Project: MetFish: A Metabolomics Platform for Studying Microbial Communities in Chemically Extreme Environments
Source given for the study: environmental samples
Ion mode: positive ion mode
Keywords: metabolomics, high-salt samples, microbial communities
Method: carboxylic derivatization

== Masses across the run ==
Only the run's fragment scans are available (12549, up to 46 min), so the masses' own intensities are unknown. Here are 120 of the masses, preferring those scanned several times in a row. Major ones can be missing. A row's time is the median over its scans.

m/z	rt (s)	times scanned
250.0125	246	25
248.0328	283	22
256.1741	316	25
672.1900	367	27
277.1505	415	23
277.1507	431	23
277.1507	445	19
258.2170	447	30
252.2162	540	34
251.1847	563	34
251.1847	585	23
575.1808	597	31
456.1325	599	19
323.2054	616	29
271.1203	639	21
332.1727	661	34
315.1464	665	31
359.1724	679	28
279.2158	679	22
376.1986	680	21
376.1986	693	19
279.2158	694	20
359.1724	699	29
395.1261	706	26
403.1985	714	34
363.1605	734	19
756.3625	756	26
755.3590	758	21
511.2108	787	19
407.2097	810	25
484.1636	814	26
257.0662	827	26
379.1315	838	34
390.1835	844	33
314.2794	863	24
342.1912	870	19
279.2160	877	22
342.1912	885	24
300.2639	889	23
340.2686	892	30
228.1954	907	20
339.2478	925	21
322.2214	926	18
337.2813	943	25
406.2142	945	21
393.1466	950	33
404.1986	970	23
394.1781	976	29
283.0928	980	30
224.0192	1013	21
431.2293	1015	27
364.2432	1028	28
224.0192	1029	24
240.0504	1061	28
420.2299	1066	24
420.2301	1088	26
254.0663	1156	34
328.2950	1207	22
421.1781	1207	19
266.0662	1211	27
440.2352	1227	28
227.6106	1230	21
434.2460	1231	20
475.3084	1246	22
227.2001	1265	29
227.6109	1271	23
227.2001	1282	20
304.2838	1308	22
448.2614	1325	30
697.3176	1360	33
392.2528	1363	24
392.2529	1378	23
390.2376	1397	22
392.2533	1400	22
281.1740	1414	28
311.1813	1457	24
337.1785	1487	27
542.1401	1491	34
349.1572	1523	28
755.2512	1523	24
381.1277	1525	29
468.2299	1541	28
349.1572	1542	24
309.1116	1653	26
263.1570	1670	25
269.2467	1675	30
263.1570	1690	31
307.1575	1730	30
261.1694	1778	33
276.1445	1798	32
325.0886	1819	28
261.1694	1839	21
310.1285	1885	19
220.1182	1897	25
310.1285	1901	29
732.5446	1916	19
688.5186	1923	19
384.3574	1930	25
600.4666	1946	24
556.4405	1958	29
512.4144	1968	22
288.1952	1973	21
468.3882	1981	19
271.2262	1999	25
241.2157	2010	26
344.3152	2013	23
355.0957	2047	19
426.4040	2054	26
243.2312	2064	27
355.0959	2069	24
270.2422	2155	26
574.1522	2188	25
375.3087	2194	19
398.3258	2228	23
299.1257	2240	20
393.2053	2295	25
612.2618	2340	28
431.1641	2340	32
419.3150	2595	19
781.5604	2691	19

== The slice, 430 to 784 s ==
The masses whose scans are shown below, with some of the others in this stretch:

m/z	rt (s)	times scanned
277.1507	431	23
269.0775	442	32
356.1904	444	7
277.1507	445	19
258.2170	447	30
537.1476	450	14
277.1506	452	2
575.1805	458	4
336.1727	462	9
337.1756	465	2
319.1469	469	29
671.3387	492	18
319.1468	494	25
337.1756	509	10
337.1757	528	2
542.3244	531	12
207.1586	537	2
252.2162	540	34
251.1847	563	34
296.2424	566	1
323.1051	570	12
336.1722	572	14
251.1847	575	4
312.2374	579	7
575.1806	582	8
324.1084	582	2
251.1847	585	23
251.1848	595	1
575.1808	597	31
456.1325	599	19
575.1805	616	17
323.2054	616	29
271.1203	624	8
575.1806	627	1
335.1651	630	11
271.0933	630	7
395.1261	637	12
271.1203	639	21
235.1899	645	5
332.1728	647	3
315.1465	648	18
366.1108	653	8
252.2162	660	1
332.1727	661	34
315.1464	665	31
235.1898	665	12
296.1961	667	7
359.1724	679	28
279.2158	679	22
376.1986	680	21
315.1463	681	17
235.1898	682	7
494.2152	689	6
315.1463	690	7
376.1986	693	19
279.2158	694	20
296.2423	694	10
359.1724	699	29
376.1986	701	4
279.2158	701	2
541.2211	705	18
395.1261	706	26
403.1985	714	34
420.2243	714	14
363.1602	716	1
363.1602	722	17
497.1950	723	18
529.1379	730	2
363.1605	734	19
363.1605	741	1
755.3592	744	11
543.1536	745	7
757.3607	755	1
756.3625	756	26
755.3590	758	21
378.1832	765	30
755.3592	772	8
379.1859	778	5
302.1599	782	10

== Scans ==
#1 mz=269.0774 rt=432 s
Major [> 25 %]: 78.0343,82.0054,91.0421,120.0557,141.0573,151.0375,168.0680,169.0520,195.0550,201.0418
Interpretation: Tentative composition C12H9N6O2+. Confidence 0.57.
Structure candidates for C12H8N6O2 [M+H]+, most likely first:
5-(benzotriazol-1-yloxy)-2H-benzotriazol-4-ol, Oc1c(On2nnc3ccccc32)ccc2n[nH]nc12: 0.20
O=[N+]([O-])c1ccccc1N=Nn1nnc2ccccc21 (in silico): 0.07
other: 0.73
Fragment ions:
78.0343 C5H4N+
82.0054 C4H2O2+•
91.0421 C6H5N+•
120.0557 C6H6N3+
169.0520 C9H5N4+
201.0418 C9H5N4O2+ (loss of C3H4N2)

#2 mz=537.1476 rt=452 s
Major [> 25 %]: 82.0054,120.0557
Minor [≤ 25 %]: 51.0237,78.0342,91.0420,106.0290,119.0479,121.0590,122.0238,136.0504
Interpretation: Tentative composition C24H17N12O4+. Confidence 0.78.
Structure candidates for C12H8N6O2 [2M+H]+, most likely first:
O=[N+]([O-])c1ccccc1N=Nn1nnc2ccccc21 (in silico): 0.13
5-(benzotriazol-1-yloxy)-2H-benzotriazol-4-ol, Oc1c(On2nnc3ccccc32)ccc2n[nH]nc12: 0.12
other: 0.75
Fragment ions:
78.0342 C5H4N+
82.0054 C4H2O2+•
106.0290 C6H4NO+
120.0557 C6H6N3+
136.0504 C6H6N3O+

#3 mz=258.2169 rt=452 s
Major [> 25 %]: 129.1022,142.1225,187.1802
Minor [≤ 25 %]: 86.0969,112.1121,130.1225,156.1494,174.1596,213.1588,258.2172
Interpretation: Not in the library, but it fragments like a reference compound (CC=C(C)C(=O)NCCCNCCCCNC=O) offset by +2.0157 = +H2. Ion C13H28N3O2+, neutral C13H27N3O2. Likely change: two more hydrogens (a reduced form).
Fragment ions:
112.1121 C7H14N+
129.1022 C6H13N2O+
130.1225 C7H16NO+
142.1225 C8H16NO+
156.1494 C8H18N3+
174.1596 C8H20N3O+ (loss of C5H8O)
187.1802 C10H23N2O+ (loss of C3H5NO)
258.2172 C13H28N3O2+ (precursor)

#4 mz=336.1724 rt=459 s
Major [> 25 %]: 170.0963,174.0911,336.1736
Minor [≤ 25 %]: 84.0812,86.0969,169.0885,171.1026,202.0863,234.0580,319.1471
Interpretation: C17H25N3O2S, [M+H]+: Dansylcadaverine or an isomer (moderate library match). CN(C)c1cccc2c(S(=O)(=O)NCCCCCN)cccc12. Class: Benzenoids / Naphthalenes.
Fragment ions:
84.0812 C5H10N+
86.0969 C5H12N+
170.0963 C12H12N+
174.0911 C11H12NO+
234.0580 C12H12NO2S+
319.1471 C17H23N2O2S+ (loss of NH3)
336.1736 C17H26N3O2S+ (precursor)

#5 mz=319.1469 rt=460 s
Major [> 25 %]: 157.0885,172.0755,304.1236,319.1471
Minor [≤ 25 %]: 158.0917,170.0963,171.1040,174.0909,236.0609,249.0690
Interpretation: Likely formula C17H22N2O2S ([M+H]+, ion C17H23N2O2S+). Confidence 0.98. Class: Naphthalenes.
Fragment ions:
157.0885 C11H11N+•
170.0963 C12H12N+
171.1040 C12H13N+•
172.0755 C11H10NO+
174.0909 C11H12NO+
249.0690 C12H13N2O2S+ (loss of C5H10)
304.1236 C16H20N2O2S+•
319.1471 C17H23N2O2S+ (precursor)

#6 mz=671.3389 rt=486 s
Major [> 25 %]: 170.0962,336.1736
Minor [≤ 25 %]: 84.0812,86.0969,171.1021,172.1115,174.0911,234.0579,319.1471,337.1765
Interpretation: The ion is C34H51N6O4S2+. Confidence 1.00. Class: Naphthalenes.
Fragment ions:
84.0812 C5H10N+
86.0969 C5H12N+
170.0962 C12H12N+
174.0911 C11H12NO+
234.0579 C10H10N4OS+•

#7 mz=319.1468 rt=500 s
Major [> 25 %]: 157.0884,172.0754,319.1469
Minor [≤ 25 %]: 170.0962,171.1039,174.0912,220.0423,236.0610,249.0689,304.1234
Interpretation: Likely formula C17H22N2O2S ([M+H]+, ion C17H23N2O2S+). Confidence 0.97. Class: Naphthalenes.
Fragment ions:
157.0884 C11H11N+•
170.0962 C12H12N+
171.1039 C12H13N+•
172.0754 C11H10NO+
174.0912 C11H12NO+
220.0423 C11H10NO2S+ (loss of C6H13N)
236.0610 C11H12N2O2S+•
249.0689 C12H13N2O2S+ (loss of C5H10)
319.1469 C17H23N2O2S+ (precursor)

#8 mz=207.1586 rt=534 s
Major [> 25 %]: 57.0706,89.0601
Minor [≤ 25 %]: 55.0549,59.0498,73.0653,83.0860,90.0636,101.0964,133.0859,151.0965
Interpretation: [M+H]+ of C10H22O4: Triethylene glycol monobutyl ether, CCCCOCCOCCOCCO. Confidence 0.92. Class: Organooxygen compounds.
Structure candidates for C10H22O4 [M+H]+, most likely first:
Triethylene glycol monobutyl ether, CCCCOCCOCCOCCO: 0.92
other: 0.08
Fragment ions:
55.0549 C4H7+
57.0706 C4H9+ (*CCCC)
83.0860 C6H11+
89.0601 C4H9O2+ (*CCOCCO)
101.0964 C6H13O+ (*CCOCCCC)
133.0859 C6H13O3+ (*CCOCCOCCO)

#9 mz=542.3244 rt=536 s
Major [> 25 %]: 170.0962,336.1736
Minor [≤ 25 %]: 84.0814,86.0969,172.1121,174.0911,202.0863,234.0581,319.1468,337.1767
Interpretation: Ranked ion formulas (unconfirmed): C27H48N3O6S+, score 0.10. By mass alone: 170.0962 C12H12N+, 86.0969 C5H12N+.

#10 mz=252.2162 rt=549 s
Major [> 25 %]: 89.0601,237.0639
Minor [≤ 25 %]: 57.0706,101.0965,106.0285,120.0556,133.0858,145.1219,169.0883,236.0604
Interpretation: Likely formula C12H26O4 ([M+NH4]+, ion C12H30NO4+). Confidence 0.93. Class: Organooxygen compounds.
Structure candidates for C12H26O4 [M+NH4]+, most likely first:
1-[2-[2-(2-ethoxyethoxy)ethoxy]ethoxy]butane, CCCCOCCOCCOCCOCC (in silico): 0.09
2-[2-(2-hexoxyethoxy)ethoxy]ethanol, CCCCCCOCCOCCOCCO: 0.03
other: 0.88
Fragment ions:
57.0706 C4H9+
89.0601 C4H9O2+
101.0965 C6H13O+
133.0858 C6H13O3+

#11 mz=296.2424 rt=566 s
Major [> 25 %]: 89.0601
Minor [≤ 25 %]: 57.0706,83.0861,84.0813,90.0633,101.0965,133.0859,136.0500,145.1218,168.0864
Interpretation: Likely formula C14H30O5 ([M+NH4]+, ion C14H34NO5+). Confidence 0.99.
Structure candidates for C14H30O5 [M+NH4]+, most likely first:
1-[2-[2-[2-(2-ethoxyethoxy)ethoxy]ethoxy]ethoxy]butane, CCCCOCCOCCOCCOCCOCC: 0.27
other: 0.73
Fragment ions:
57.0706 C4H9+
89.0601 C4H9O2+
101.0965 C6H13O+
133.0859 C6H13O3+
145.1218 C8H17O2+

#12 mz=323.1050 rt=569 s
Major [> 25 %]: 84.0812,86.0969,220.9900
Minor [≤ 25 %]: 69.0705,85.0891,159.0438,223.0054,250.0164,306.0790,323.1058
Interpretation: Likely formula C15H18N2O4S ([M+H]+, ion C15H19N2O4S+). Confidence 0.71.
Fragment ions:
69.0705 C5H9+
84.0812 C5H10N+
86.0969 C5H12N+
159.0438 C10H7O2+
306.0790 C15H16NO4S+ (loss of NH3)
323.1058 C15H19N2O4S+ (precursor)

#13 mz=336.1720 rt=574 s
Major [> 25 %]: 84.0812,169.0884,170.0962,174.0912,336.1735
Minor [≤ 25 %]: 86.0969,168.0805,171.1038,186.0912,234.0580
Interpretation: Level 3: C17H25N3O2S | [M+H]+ | Dansylcadaverine or isomer | C(CCCN)CNS(=O)(=O)c1cccc2c(N(C)C)cccc12. Belongs to Benzenoids > Naphthalenes.
Fragment ions:
84.0812 C5H10N+
86.0969 C5H12N+
170.0962 C12H12N+
171.1038 C12H13N+•
174.0912 C11H12NO+
186.0912 C12H12NO+
234.0580 C12H12NO2S+
336.1735 C17H26N3O2S+ (precursor)

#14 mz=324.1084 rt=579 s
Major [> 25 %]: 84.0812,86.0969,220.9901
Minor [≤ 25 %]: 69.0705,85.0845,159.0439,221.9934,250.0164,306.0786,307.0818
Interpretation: Tentative composition C15H19N2O4S+. The selected precursor is its M+1 isotope peak. Confidence 0.64.

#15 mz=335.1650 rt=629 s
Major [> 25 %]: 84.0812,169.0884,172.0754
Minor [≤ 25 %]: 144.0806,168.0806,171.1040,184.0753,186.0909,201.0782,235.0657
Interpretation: By mass alone: 144.0806 C10H10N+, 84.0812 C5H10N+. Commonly read as 84.0812 (lysine or pipecolate immonium), though other structures fit.

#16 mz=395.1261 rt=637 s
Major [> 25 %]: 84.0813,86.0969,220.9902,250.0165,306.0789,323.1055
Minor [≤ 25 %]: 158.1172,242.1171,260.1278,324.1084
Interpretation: Likely formula C18H22N2O6S ([M+H]+, ion C18H23N2O6S+). Confidence 0.92. Class: Naphthalenes.
Fragment ions:
84.0813 C5H10N+
86.0969 C5H12N+
158.1172 C8H16NO2+
242.1171 C15H16NO2+
250.0165 C11H8NO4S+
260.1278 C15H18NO3+
306.0789 C15H16NO4S+ (loss of C3H7NO2)
323.1055 C15H19N2O4S+ (loss of C3H4O2)

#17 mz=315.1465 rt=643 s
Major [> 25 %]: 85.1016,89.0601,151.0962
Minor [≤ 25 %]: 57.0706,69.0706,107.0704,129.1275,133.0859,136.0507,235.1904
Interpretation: Likely formula C12H26O7S ([M+H]+, ion C12H27O7S+). Confidence 0.99. Class: Organic sulfuric acids and derivatives.
Structure candidates for C12H26O7S [M+H]+, most likely first:
2-[2-(2-hexoxyethoxy)ethoxy]ethyl hydrogen sulfate, CCCCCCOCCOCCOCCOS(=O)(=O)O: 0.54
other: 0.46
Fragment ions:
57.0706 C4H9+
69.0706 C5H9+
85.1016 C6H13+
89.0601 C4H9O2+
129.1275 C8H17O+
133.0859 C6H13O3+
151.0962 C6H15O4+
235.1904 C12H27O4+ (loss of SO3)

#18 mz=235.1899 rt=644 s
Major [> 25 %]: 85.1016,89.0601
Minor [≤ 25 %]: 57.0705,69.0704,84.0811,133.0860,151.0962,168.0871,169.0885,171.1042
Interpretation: Level 3: related to the [M+H]+ ion of Tetraethyleneglycol monobutyl ether, CCCCOCCOCCOCCOCCO, with -O (-15.9949 Da). Formula C12H26O4, [M+H]+. Treat the relationship as a lead only.
Fragment ions:
57.0705 C4H9+
85.1016 C6H13+
89.0601 C4H9O2+
133.0860 C6H13O3+
151.0962 C6H15O4+ (loss of C6H12)

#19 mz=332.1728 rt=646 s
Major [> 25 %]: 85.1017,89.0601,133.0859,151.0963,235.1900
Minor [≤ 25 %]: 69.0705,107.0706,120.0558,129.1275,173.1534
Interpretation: Appears at about the same time as scan 17, and together they fit one molecule, C12H26O7S, as [M+H]+ there and [M+NH4]+ here. Tentatively 2-[2-(2-hexoxyethoxy)ethoxy]ethyl hydrogen sulfate, CCCCCCOCCOCCOCCOS(=O)(=O)O or a related isomer (C12H26O7S, [M+NH4]+). Confidence 0.52. Class: Organic sulfuric acids and derivatives.
Structure candidates for C12H26O7S [M+NH4]+, most likely first:
2-[2-(2-hexoxyethoxy)ethoxy]ethyl hydrogen sulfate, CCCCCCOCCOCCOCCOS(=O)(=O)O: 0.42
other: 0.58
Fragment ions:
69.0705 C5H9+
85.1017 C6H13+
89.0601 C4H9O2+
107.0706 C4H11O3+
129.1275 C8H17O+
133.0859 C6H13O3+
151.0963 C6H15O4+
173.1534 C10H21O2+
235.1900 C12H27O4+ (loss of H3NO3S)

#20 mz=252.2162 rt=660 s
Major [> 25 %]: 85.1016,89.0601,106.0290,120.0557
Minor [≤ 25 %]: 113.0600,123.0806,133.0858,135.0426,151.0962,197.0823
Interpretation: Likely formula C12H26O4 ([M+NH4]+, ion C12H30NO4+). Confidence 0.96. Class: Organooxygen compounds.
Structure candidates for C12H26O4 [M+NH4]+, most likely first:
2-[2-(2-hexoxyethoxy)ethoxy]ethanol, CCCCCCOCCOCCOCCO: 0.07
2-[2-[2-(4-methylpentoxy)ethoxy]ethoxy]ethanol, CC(C)CCCOCCOCCOCCO: 0.07
CCC(C)CCOCCOCCOCCO (in silico): 0.03
other: 0.83
Fragment ions:
85.1016 C6H13+
89.0601 C4H9O2+
113.0600 C6H9O2+
123.0806 C8H11O+
133.0858 C6H13O3+
151.0962 C6H15O4+

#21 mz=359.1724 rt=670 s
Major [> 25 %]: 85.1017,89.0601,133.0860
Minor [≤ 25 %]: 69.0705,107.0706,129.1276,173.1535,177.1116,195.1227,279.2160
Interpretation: Likely formula C14H30O8S ([M+H]+, ion C14H31O8S+). Confidence 0.99. Class: Organic sulfuric acids and derivatives.
Structure candidates for C14H30O8S [M+H]+, most likely first:
CCCCCCOCCOCCOCCOCCOS(=O)(=O)O: 0.53
other: 0.47
Fragment ions:
69.0705 C5H9+
85.1017 C6H13+
89.0601 C4H9O2+
107.0706 C4H11O3+
129.1276 C8H17O+
133.0860 C6H13O3+
173.1535 C10H21O2+
177.1116 C8H17O4+
195.1227 C8H19O5+

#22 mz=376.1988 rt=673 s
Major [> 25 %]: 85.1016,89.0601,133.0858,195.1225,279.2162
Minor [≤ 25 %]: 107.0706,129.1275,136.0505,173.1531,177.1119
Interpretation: Comes out with scan 21, and the two masses fit one molecule, C14H30O8S, as [M+H]+ there and [M+NH4]+ here. Tentatively CCCCCCOCCOCCOCCOCCOS(=O)(=O)O or a related isomer (C14H30O8S, [M+NH4]+). Confidence 0.52. Class: Organic sulfuric acids and derivatives.
Structure candidates for C14H30O8S [M+NH4]+, most likely first:
CCCCCCOCCOCCOCCOCCOS(=O)(=O)O: 0.44
other: 0.56
Fragment ions:
85.1016 C6H13+
89.0601 C4H9O2+
107.0706 C4H11O3+
129.1275 C8H17O+
133.0858 C6H13O3+
173.1531 C10H21O2+
177.1119 C8H17O4+
195.1225 C8H19O5+
279.2162 C14H31O5+ (loss of H3NO3S)

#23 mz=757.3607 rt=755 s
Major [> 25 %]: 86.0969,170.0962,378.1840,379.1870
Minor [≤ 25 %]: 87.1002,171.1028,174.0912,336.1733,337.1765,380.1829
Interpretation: By mass alone: 170.0962 C12H12N+, 86.0969 C5H12N+.

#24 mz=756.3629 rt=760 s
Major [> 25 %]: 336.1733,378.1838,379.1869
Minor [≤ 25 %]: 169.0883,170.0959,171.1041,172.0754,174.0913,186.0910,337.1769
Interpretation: Level 4: C41H47F2N7O5 | [M+H]+.
Fragment ions:
171.1041 C7H12FN4+

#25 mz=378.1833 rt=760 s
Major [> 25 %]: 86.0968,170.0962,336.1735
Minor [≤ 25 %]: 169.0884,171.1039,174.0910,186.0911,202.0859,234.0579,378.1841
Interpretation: Likely formula C19H27N3O3S ([M+H]+, ion C19H28N3O3S+). Confidence 0.98. Class: Naphthalenes.
Structure candidates for C19H27N3O3S [M+H]+, most likely first:
CC(=O)NCCCCCNS(=O)(=O)c1cccc2c(N(C)C)cccc12 (in silico): 0.21
other: 0.79
Fragment ions:
86.0968 C5H12N+
170.0962 C12H12N+
171.1039 C12H13N+•
174.0910 C11H12NO+
186.0911 C12H12NO+
202.0859 C12H12NO2+
234.0579 C12H12NO2S+
336.1735 C17H26N3O2S+ (loss of C2H2O)
378.1841 C19H28N3O3S+ (precursor)

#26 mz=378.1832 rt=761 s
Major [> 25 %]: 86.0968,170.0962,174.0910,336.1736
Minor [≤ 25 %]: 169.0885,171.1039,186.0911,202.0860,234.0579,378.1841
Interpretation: Likely formula C19H27N3O3S ([M+H]+, ion C19H28N3O3S+). Confidence 0.98. Class: Naphthalenes.
Structure candidates for C19H27N3O3S [M+H]+, most likely first:
CC(=O)NCCCCCNS(=O)(=O)c1cccc2c(N(C)C)cccc12 (in silico): 0.21
other: 0.79
Fragment ions:
86.0968 C5H12N+
170.0962 C12H12N+
171.1039 C12H13N+•
174.0910 C11H12NO+
186.0911 C12H12NO+
202.0860 C12H12NO2+
336.1736 C17H26N3O2S+ (loss of C2H2O)
378.1841 C19H28N3O3S+ (precursor)

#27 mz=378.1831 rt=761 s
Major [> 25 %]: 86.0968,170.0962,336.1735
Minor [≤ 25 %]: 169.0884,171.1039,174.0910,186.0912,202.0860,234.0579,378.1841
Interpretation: Likely formula C19H27N3O3S ([M+H]+, ion C19H28N3O3S+). Confidence 0.98. Class: Naphthalenes.
Structure candidates for C19H27N3O3S [M+H]+, most likely first:
CC(=O)NCCCCCNS(=O)(=O)c1cccc2c(N(C)C)cccc12 (in silico): 0.21
other: 0.79
Fragment ions:
86.0968 C5H12N+
170.0962 C12H12N+
171.1039 C12H13N+•
174.0910 C11H12NO+
186.0912 C12H12NO+
202.0860 C12H12NO2+
234.0579 C12H12NO2S+
336.1735 C17H26N3O2S+ (loss of C2H2O)
378.1841 C19H28N3O3S+ (precursor)

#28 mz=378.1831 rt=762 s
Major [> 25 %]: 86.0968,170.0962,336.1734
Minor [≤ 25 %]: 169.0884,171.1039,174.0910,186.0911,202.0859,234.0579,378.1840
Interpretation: Likely formula C19H27N3O3S ([M+H]+, ion C19H28N3O3S+). Confidence 0.98. Class: Naphthalenes.
Structure candidates for C19H27N3O3S [M+H]+, most likely first:
CC(=O)NCCCCCNS(=O)(=O)c1cccc2c(N(C)C)cccc12 (in silico): 0.21
other: 0.79
Fragment ions:
86.0968 C5H12N+
170.0962 C12H12N+
171.1039 C12H13N+•
174.0910 C11H12NO+
186.0911 C12H12NO+
202.0859 C12H12NO2+
234.0579 C12H12NO2S+
336.1734 C17H26N3O2S+ (loss of C2H2O)
378.1840 C19H28N3O3S+ (precursor)

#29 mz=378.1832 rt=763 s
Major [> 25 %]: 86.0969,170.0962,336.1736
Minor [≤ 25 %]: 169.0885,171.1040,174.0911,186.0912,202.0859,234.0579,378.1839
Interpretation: Likely formula C19H27N3O3S ([M+H]+, ion C19H28N3O3S+). Confidence 0.98. Class: Naphthalenes.
Structure candidates for C19H27N3O3S [M+H]+, most likely first:
CC(=O)NCCCCCNS(=O)(=O)c1cccc2c(N(C)C)cccc12 (in silico): 0.21
other: 0.79
Fragment ions:
86.0969 C5H12N+
170.0962 C12H12N+
171.1040 C12H13N+•
174.0911 C11H12NO+
186.0912 C12H12NO+
202.0859 C12H12NO2+
234.0579 C12H12NO2S+
336.1736 C17H26N3O2S+ (loss of C2H2O)
378.1839 C19H28N3O3S+ (precursor)

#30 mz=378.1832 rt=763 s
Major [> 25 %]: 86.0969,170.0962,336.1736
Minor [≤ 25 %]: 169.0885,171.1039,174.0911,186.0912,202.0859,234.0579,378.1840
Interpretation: Likely formula C19H27N3O3S ([M+H]+, ion C19H28N3O3S+). Confidence 0.98. Class: Naphthalenes.
Structure candidates for C19H27N3O3S [M+H]+, most likely first:
CC(=O)NCCCCCNS(=O)(=O)c1cccc2c(N(C)C)cccc12 (in silico): 0.21
other: 0.79
Fragment ions:
86.0969 C5H12N+
170.0962 C12H12N+
171.1039 C12H13N+•
174.0911 C11H12NO+
186.0912 C12H12NO+
202.0859 C12H12NO2+
234.0579 C12H12NO2S+
336.1736 C17H26N3O2S+ (loss of C2H2O)
378.1840 C19H28N3O3S+ (precursor)

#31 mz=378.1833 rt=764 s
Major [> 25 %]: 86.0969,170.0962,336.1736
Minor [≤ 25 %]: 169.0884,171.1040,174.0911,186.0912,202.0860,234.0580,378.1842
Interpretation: Likely formula C19H27N3O3S ([M+H]+, ion C19H28N3O3S+). Confidence 0.98. Class: Naphthalenes.
Structure candidates for C19H27N3O3S [M+H]+, most likely first:
CC(=O)NCCCCCNS(=O)(=O)c1cccc2c(N(C)C)cccc12 (in silico): 0.21
other: 0.79
Fragment ions:
86.0969 C5H12N+
170.0962 C12H12N+
171.1040 C12H13N+•
174.0911 C11H12NO+
186.0912 C12H12NO+
202.0860 C12H12NO2+
234.0580 C12H12NO2S+
336.1736 C17H26N3O2S+ (loss of C2H2O)
378.1842 C19H28N3O3S+ (precursor)

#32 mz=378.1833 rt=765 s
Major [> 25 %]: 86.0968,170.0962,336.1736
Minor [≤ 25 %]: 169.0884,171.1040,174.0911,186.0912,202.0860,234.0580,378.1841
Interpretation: Likely formula C19H27N3O3S ([M+H]+, ion C19H28N3O3S+). Confidence 0.98. Class: Naphthalenes.
Structure candidates for C19H27N3O3S [M+H]+, most likely first:
CC(=O)NCCCCCNS(=O)(=O)c1cccc2c(N(C)C)cccc12 (in silico): 0.21
other: 0.79
Fragment ions:
86.0968 C5H12N+
170.0962 C12H12N+
171.1040 C12H13N+•
174.0911 C11H12NO+
186.0912 C12H12NO+
202.0860 C12H12NO2+
234.0580 C12H12NO2S+
336.1736 C17H26N3O2S+ (loss of C2H2O)
378.1841 C19H28N3O3S+ (precursor)

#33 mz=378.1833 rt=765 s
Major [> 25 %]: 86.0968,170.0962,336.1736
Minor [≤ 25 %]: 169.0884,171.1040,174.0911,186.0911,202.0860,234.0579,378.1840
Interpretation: Likely formula C19H27N3O3S ([M+H]+, ion C19H28N3O3S+). Confidence 0.98. Class: Naphthalenes.
Structure candidates for C19H27N3O3S [M+H]+, most likely first:
CC(=O)NCCCCCNS(=O)(=O)c1cccc2c(N(C)C)cccc12 (in silico): 0.21
other: 0.79
Fragment ions:
86.0968 C5H12N+
170.0962 C12H12N+
171.1040 C12H13N+•
174.0911 C11H12NO+
186.0911 C12H12NO+
202.0860 C12H12NO2+
234.0579 C12H12NO2S+
336.1736 C17H26N3O2S+ (loss of C2H2O)
378.1840 C19H28N3O3S+ (precursor)

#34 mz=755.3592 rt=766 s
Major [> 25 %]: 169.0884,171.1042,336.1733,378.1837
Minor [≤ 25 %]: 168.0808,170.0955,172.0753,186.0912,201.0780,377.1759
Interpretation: Tentative composition C38H55N6O6S2+. Confidence 0.56.
Fragment ions:
169.0884 C12H11N+•
171.1042 C12H13N+•
172.0753 C11H10NO+
186.0912 C12H12NO+

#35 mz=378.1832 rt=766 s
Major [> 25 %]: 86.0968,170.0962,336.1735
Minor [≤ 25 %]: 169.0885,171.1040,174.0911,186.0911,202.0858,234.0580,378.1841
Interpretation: Likely formula C19H27N3O3S ([M+H]+, ion C19H28N3O3S+). Confidence 0.98. Class: Naphthalenes.
Structure candidates for C19H27N3O3S [M+H]+, most likely first:
CC(=O)NCCCCCNS(=O)(=O)c1cccc2c(N(C)C)cccc12 (in silico): 0.21
other: 0.79
Fragment ions:
86.0968 C5H12N+
170.0962 C12H12N+
171.1040 C12H13N+•
174.0911 C11H12NO+
186.0911 C12H12NO+
202.0858 C12H12NO2+
234.0580 C12H12NO2S+
336.1735 C17H26N3O2S+ (loss of C2H2O)
378.1841 C19H28N3O3S+ (precursor)

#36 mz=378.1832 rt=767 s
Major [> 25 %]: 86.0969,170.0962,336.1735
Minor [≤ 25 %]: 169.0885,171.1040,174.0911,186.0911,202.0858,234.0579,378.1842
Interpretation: Likely formula C19H27N3O3S ([M+H]+, ion C19H28N3O3S+). Confidence 0.98. Class: Naphthalenes.
Structure candidates for C19H27N3O3S [M+H]+, most likely first:
CC(=O)NCCCCCNS(=O)(=O)c1cccc2c(N(C)C)cccc12 (in silico): 0.21
other: 0.79
Fragment ions:
86.0969 C5H12N+
170.0962 C12H12N+
171.1040 C12H13N+•
174.0911 C11H12NO+
186.0911 C12H12NO+
202.0858 C12H12NO2+
234.0579 C12H12NO2S+
336.1735 C17H26N3O2S+ (loss of C2H2O)
378.1842 C19H28N3O3S+ (precursor)

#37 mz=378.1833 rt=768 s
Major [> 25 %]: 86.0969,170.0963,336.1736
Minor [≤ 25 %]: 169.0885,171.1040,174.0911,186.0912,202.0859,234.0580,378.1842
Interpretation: Likely formula C19H27N3O3S ([M+H]+, ion C19H28N3O3S+). Confidence 0.98. Class: Naphthalenes.
Structure candidates for C19H27N3O3S [M+H]+, most likely first:
CC(=O)NCCCCCNS(=O)(=O)c1cccc2c(N(C)C)cccc12 (in silico): 0.21
other: 0.79
Fragment ions:
86.0969 C5H12N+
170.0963 C12H12N+
171.1040 C12H13N+•
174.0911 C11H12NO+
186.0912 C12H12NO+
202.0859 C12H12NO2+
234.0580 C12H12NO2S+
336.1736 C17H26N3O2S+ (loss of C2H2O)
378.1842 C19H28N3O3S+ (precursor)

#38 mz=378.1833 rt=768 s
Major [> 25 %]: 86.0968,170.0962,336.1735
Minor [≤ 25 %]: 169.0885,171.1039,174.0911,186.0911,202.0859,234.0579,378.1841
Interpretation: Likely formula C19H27N3O3S ([M+H]+, ion C19H28N3O3S+). Confidence 0.98. Class: Naphthalenes.
Structure candidates for C19H27N3O3S [M+H]+, most likely first:
CC(=O)NCCCCCNS(=O)(=O)c1cccc2c(N(C)C)cccc12 (in silico): 0.21
other: 0.79
Fragment ions:
86.0968 C5H12N+
170.0962 C12H12N+
171.1039 C12H13N+•
174.0911 C11H12NO+
186.0911 C12H12NO+
202.0859 C12H12NO2+
234.0579 C12H12NO2S+
336.1735 C17H26N3O2S+ (loss of C2H2O)
378.1841 C19H28N3O3S+ (precursor)

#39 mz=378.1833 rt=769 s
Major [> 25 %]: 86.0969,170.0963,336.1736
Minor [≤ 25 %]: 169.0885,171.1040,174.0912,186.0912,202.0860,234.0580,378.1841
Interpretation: Likely formula C19H27N3O3S ([M+H]+, ion C19H28N3O3S+). Confidence 0.98. Class: Naphthalenes.
Structure candidates for C19H27N3O3S [M+H]+, most likely first:
CC(=O)NCCCCCNS(=O)(=O)c1cccc2c(N(C)C)cccc12 (in silico): 0.21
other: 0.79
Fragment ions:
86.0969 C5H12N+
170.0963 C12H12N+
171.1040 C12H13N+•
174.0912 C11H12NO+
186.0912 C12H12NO+
202.0860 C12H12NO2+
234.0580 C12H12NO2S+
336.1736 C17H26N3O2S+ (loss of C2H2O)
378.1841 C19H28N3O3S+ (precursor)

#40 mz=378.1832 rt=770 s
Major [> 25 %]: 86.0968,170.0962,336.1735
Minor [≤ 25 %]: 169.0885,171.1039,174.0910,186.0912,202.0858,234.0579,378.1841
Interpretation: Likely formula C19H27N3O3S ([M+H]+, ion C19H28N3O3S+). Confidence 0.98. Class: Naphthalenes.
Structure candidates for C19H27N3O3S [M+H]+, most likely first:
CC(=O)NCCCCCNS(=O)(=O)c1cccc2c(N(C)C)cccc12 (in silico): 0.21
other: 0.79
Fragment ions:
86.0968 C5H12N+
170.0962 C12H12N+
171.1039 C12H13N+•
174.0910 C11H12NO+
186.0912 C12H12NO+
202.0858 C12H12NO2+
234.0579 C12H12NO2S+
336.1735 C17H26N3O2S+ (loss of C2H2O)
378.1841 C19H28N3O3S+ (precursor)

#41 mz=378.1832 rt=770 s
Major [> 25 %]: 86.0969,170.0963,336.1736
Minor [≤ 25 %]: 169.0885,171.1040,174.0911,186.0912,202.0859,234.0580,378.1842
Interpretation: Likely formula C19H27N3O3S ([M+H]+, ion C19H28N3O3S+). Confidence 0.98. Class: Naphthalenes.
Structure candidates for C19H27N3O3S [M+H]+, most likely first:
CC(=O)NCCCCCNS(=O)(=O)c1cccc2c(N(C)C)cccc12 (in silico): 0.21
other: 0.79
Fragment ions:
86.0969 C5H12N+
170.0963 C12H12N+
171.1040 C12H13N+•
174.0911 C11H12NO+
186.0912 C12H12NO+
202.0859 C12H12NO2+
234.0580 C12H12NO2S+
336.1736 C17H26N3O2S+ (loss of C2H2O)
378.1842 C19H28N3O3S+ (precursor)

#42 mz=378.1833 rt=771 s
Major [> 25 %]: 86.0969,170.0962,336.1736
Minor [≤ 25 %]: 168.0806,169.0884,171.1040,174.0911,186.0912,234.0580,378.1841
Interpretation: Likely formula C19H27N3O3S ([M+H]+, ion C19H28N3O3S+). Confidence 0.98. Class: Naphthalenes.
Structure candidates for C19H27N3O3S [M+H]+, most likely first:
CC(=O)NCCCCCNS(=O)(=O)c1cccc2c(N(C)C)cccc12 (in silico): 0.21
other: 0.79
Fragment ions:
86.0969 C5H12N+
169.0884 C12H11N+•
170.0962 C12H12N+
171.1040 C12H13N+•
174.0911 C11H12NO+
186.0912 C12H12NO+
234.0580 C12H12NO2S+
336.1736 C17H26N3O2S+ (loss of C2H2O)
378.1841 C19H28N3O3S+ (precursor)

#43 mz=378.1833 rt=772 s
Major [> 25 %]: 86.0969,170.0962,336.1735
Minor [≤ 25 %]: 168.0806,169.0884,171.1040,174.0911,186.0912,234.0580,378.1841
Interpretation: Likely formula C19H27N3O3S ([M+H]+, ion C19H28N3O3S+). Confidence 0.98. Class: Naphthalenes.
Structure candidates for C19H27N3O3S [M+H]+, most likely first:
CC(=O)NCCCCCNS(=O)(=O)c1cccc2c(N(C)C)cccc12 (in silico): 0.21
other: 0.79
Fragment ions:
86.0969 C5H12N+
170.0962 C12H12N+
171.1040 C12H13N+•
174.0911 C11H12NO+
186.0912 C12H12NO+
234.0580 C12H12NO2S+
336.1735 C17H26N3O2S+ (loss of C2H2O)
378.1841 C19H28N3O3S+ (precursor)

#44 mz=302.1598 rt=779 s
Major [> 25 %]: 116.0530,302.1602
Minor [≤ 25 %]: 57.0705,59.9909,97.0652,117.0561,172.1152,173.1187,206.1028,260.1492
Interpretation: Ranked ion formulas (unconfirmed): C15H28NOS2+, score 0.30. By mass alone: 97.0652 C6H9O+, 57.0705 C4H9+.

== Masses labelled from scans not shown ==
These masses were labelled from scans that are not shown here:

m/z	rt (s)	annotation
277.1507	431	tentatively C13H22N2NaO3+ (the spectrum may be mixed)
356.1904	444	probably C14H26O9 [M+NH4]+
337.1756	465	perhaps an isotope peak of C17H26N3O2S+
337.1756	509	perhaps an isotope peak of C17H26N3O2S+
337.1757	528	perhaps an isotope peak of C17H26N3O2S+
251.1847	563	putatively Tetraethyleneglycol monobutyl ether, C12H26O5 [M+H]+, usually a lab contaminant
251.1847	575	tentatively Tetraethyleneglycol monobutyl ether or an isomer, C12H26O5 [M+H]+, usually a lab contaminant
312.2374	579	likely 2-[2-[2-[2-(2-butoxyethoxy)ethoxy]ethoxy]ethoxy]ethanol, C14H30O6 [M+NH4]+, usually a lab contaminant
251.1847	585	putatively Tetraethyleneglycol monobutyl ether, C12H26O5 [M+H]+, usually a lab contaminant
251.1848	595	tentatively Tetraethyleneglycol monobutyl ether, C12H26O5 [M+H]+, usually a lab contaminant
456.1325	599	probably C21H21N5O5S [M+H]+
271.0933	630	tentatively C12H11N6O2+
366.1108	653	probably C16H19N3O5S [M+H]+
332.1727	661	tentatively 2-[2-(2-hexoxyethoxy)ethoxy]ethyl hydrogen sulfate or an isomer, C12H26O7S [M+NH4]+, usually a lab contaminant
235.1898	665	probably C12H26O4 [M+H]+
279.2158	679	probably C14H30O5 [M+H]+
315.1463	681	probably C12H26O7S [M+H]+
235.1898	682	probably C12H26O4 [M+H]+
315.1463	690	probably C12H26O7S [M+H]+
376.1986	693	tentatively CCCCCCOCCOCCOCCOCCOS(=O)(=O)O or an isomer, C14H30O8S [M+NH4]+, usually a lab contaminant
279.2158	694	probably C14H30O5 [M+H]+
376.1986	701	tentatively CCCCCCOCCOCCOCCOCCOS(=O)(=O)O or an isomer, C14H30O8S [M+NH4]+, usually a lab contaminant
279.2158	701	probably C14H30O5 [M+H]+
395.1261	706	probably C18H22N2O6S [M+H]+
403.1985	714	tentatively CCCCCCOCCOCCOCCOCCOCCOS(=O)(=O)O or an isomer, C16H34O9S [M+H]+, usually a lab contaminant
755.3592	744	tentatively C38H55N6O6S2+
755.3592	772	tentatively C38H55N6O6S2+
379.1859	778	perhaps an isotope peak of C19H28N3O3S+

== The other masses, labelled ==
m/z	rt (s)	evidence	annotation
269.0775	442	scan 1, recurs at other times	tentatively C12H9N6O2+ (perhaps background, or a peak's tail)
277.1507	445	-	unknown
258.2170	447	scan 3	C13H28N3O2+
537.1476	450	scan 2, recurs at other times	tentatively C24H17N12O4+ (perhaps background, or a peak's tail)
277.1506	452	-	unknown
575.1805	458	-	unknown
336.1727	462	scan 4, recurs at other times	tentatively Dansylcadaverine or an isomer, C17H25N3O2S [M+H]+ (perhaps background, or a peak's tail)
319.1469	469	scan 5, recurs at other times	probably C17H22N2O2S [M+H]+ (perhaps background, or a peak's tail)
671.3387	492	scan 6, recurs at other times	C34H51N6O4S2+ (perhaps background, or a peak's tail)
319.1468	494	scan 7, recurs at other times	probably C17H22N2O2S [M+H]+ (perhaps background, or a peak's tail)
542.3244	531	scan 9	unknown
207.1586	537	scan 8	Triethylene glycol monobutyl ether, C10H22O4 [M+H]+, usually a lab contaminant
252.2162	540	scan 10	probably C12H26O4 [M+NH4]+
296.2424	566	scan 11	probably C14H30O5 [M+NH4]+
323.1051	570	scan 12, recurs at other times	probably C15H18N2O4S [M+H]+ (perhaps background, or a peak's tail)
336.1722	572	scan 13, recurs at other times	tentatively Dansylcadaverine or an isomer, C17H25N3O2S [M+H]+ (perhaps background, or a peak's tail)
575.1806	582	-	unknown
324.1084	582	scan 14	perhaps an isotope peak of C15H19N2O4S+
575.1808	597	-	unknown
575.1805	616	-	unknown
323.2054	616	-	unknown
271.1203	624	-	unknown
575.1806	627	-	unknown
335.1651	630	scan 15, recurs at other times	unknown (perhaps background, or a peak's tail)
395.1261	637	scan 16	probably C18H22N2O6S [M+H]+
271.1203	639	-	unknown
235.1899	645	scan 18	probably C12H26O4 [M+H]+
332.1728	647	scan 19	tentatively 2-[2-(2-hexoxyethoxy)ethoxy]ethyl hydrogen sulfate or an isomer, C12H26O7S [M+NH4]+, usually a lab contaminant
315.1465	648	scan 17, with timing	probably [M+H]+ of the molecule that gives 332.1728 (C12H26O7S), usually a lab contaminant
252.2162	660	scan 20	probably C12H26O4 [M+NH4]+
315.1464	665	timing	probably [M+H]+ of the molecule that gives 332.1727 (C12H26O7S), usually a lab contaminant
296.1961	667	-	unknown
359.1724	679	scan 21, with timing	probably [M+H]+ of the molecule that gives 376.1986 (tentatively CCCCCCOCCOCCOCCOCCOS(=O)(=O)O or an isomer), usually a lab contaminant
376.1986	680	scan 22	tentatively CCCCCCOCCOCCOCCOCCOS(=O)(=O)O or an isomer, C14H30O8S [M+NH4]+, usually a lab contaminant
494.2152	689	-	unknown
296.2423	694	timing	probably [M+NH4]+ of the molecule that gives 279.2158 (C14H30O5)
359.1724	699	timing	probably [M+H]+ of the molecule that gives 376.1986 (tentatively CCCCCCOCCOCCOCCOCCOS(=O)(=O)O or an isomer), usually a lab contaminant
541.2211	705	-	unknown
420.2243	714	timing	probably [M+NH4]+ of the molecule that gives 403.1985 (tentatively CCCCCCOCCOCCOCCOCCOCCOS(=O)(=O)O or an isomer), usually a lab contaminant
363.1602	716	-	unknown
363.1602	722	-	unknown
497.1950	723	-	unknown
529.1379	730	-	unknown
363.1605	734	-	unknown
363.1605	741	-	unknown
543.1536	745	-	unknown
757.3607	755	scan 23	unknown
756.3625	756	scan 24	probably C41H47F2N7O5 [M+H]+
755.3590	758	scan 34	tentatively C38H55N6O6S2+
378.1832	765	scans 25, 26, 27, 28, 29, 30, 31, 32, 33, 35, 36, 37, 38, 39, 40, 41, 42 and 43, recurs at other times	probably C19H27N3O3S [M+H]+ (perhaps background, or a peak's tail)
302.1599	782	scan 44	unknown

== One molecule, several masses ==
- At 647 s, 2 masses probably come from one molecule, tentatively 2-[2-(2-hexoxyethoxy)ethoxy]ethyl hydrogen sulfate or an isomer (C12H26O7S), usually a lab contaminant: 332.1728 [M+NH4]+ and 315.1465 [M+H]+.
- At 661 s, 2 masses probably come from one molecule, tentatively 2-[2-(2-hexoxyethoxy)ethoxy]ethyl hydrogen sulfate or an isomer (C12H26O7S), usually a lab contaminant: 332.1727 [M+NH4]+ and 315.1464 [M+H]+.
- At 680 s, 2 masses probably come from one molecule, tentatively CCCCCCOCCOCCOCCOCCOS(=O)(=O)O or an isomer (C14H30O8S), usually a lab contaminant: 376.1986 [M+NH4]+ and 359.1724 [M+H]+.
- At 694 s, 2 masses probably come from one molecule, C14H30O5: 279.2158 [M+H]+ and 296.2423 [M+NH4]+.
- At 701 s, 2 masses probably come from one molecule, tentatively CCCCCCOCCOCCOCCOCCOS(=O)(=O)O or an isomer (C14H30O8S), usually a lab contaminant: 376.1986 [M+NH4]+ and 359.1724 [M+H]+.
- At 714 s, 2 masses probably come from one molecule, tentatively CCCCCCOCCOCCOCCOCCOCCOS(=O)(=O)O or an isomer (C16H34O9S), usually a lab contaminant: 403.1985 [M+H]+ and 420.2243 [M+NH4]+.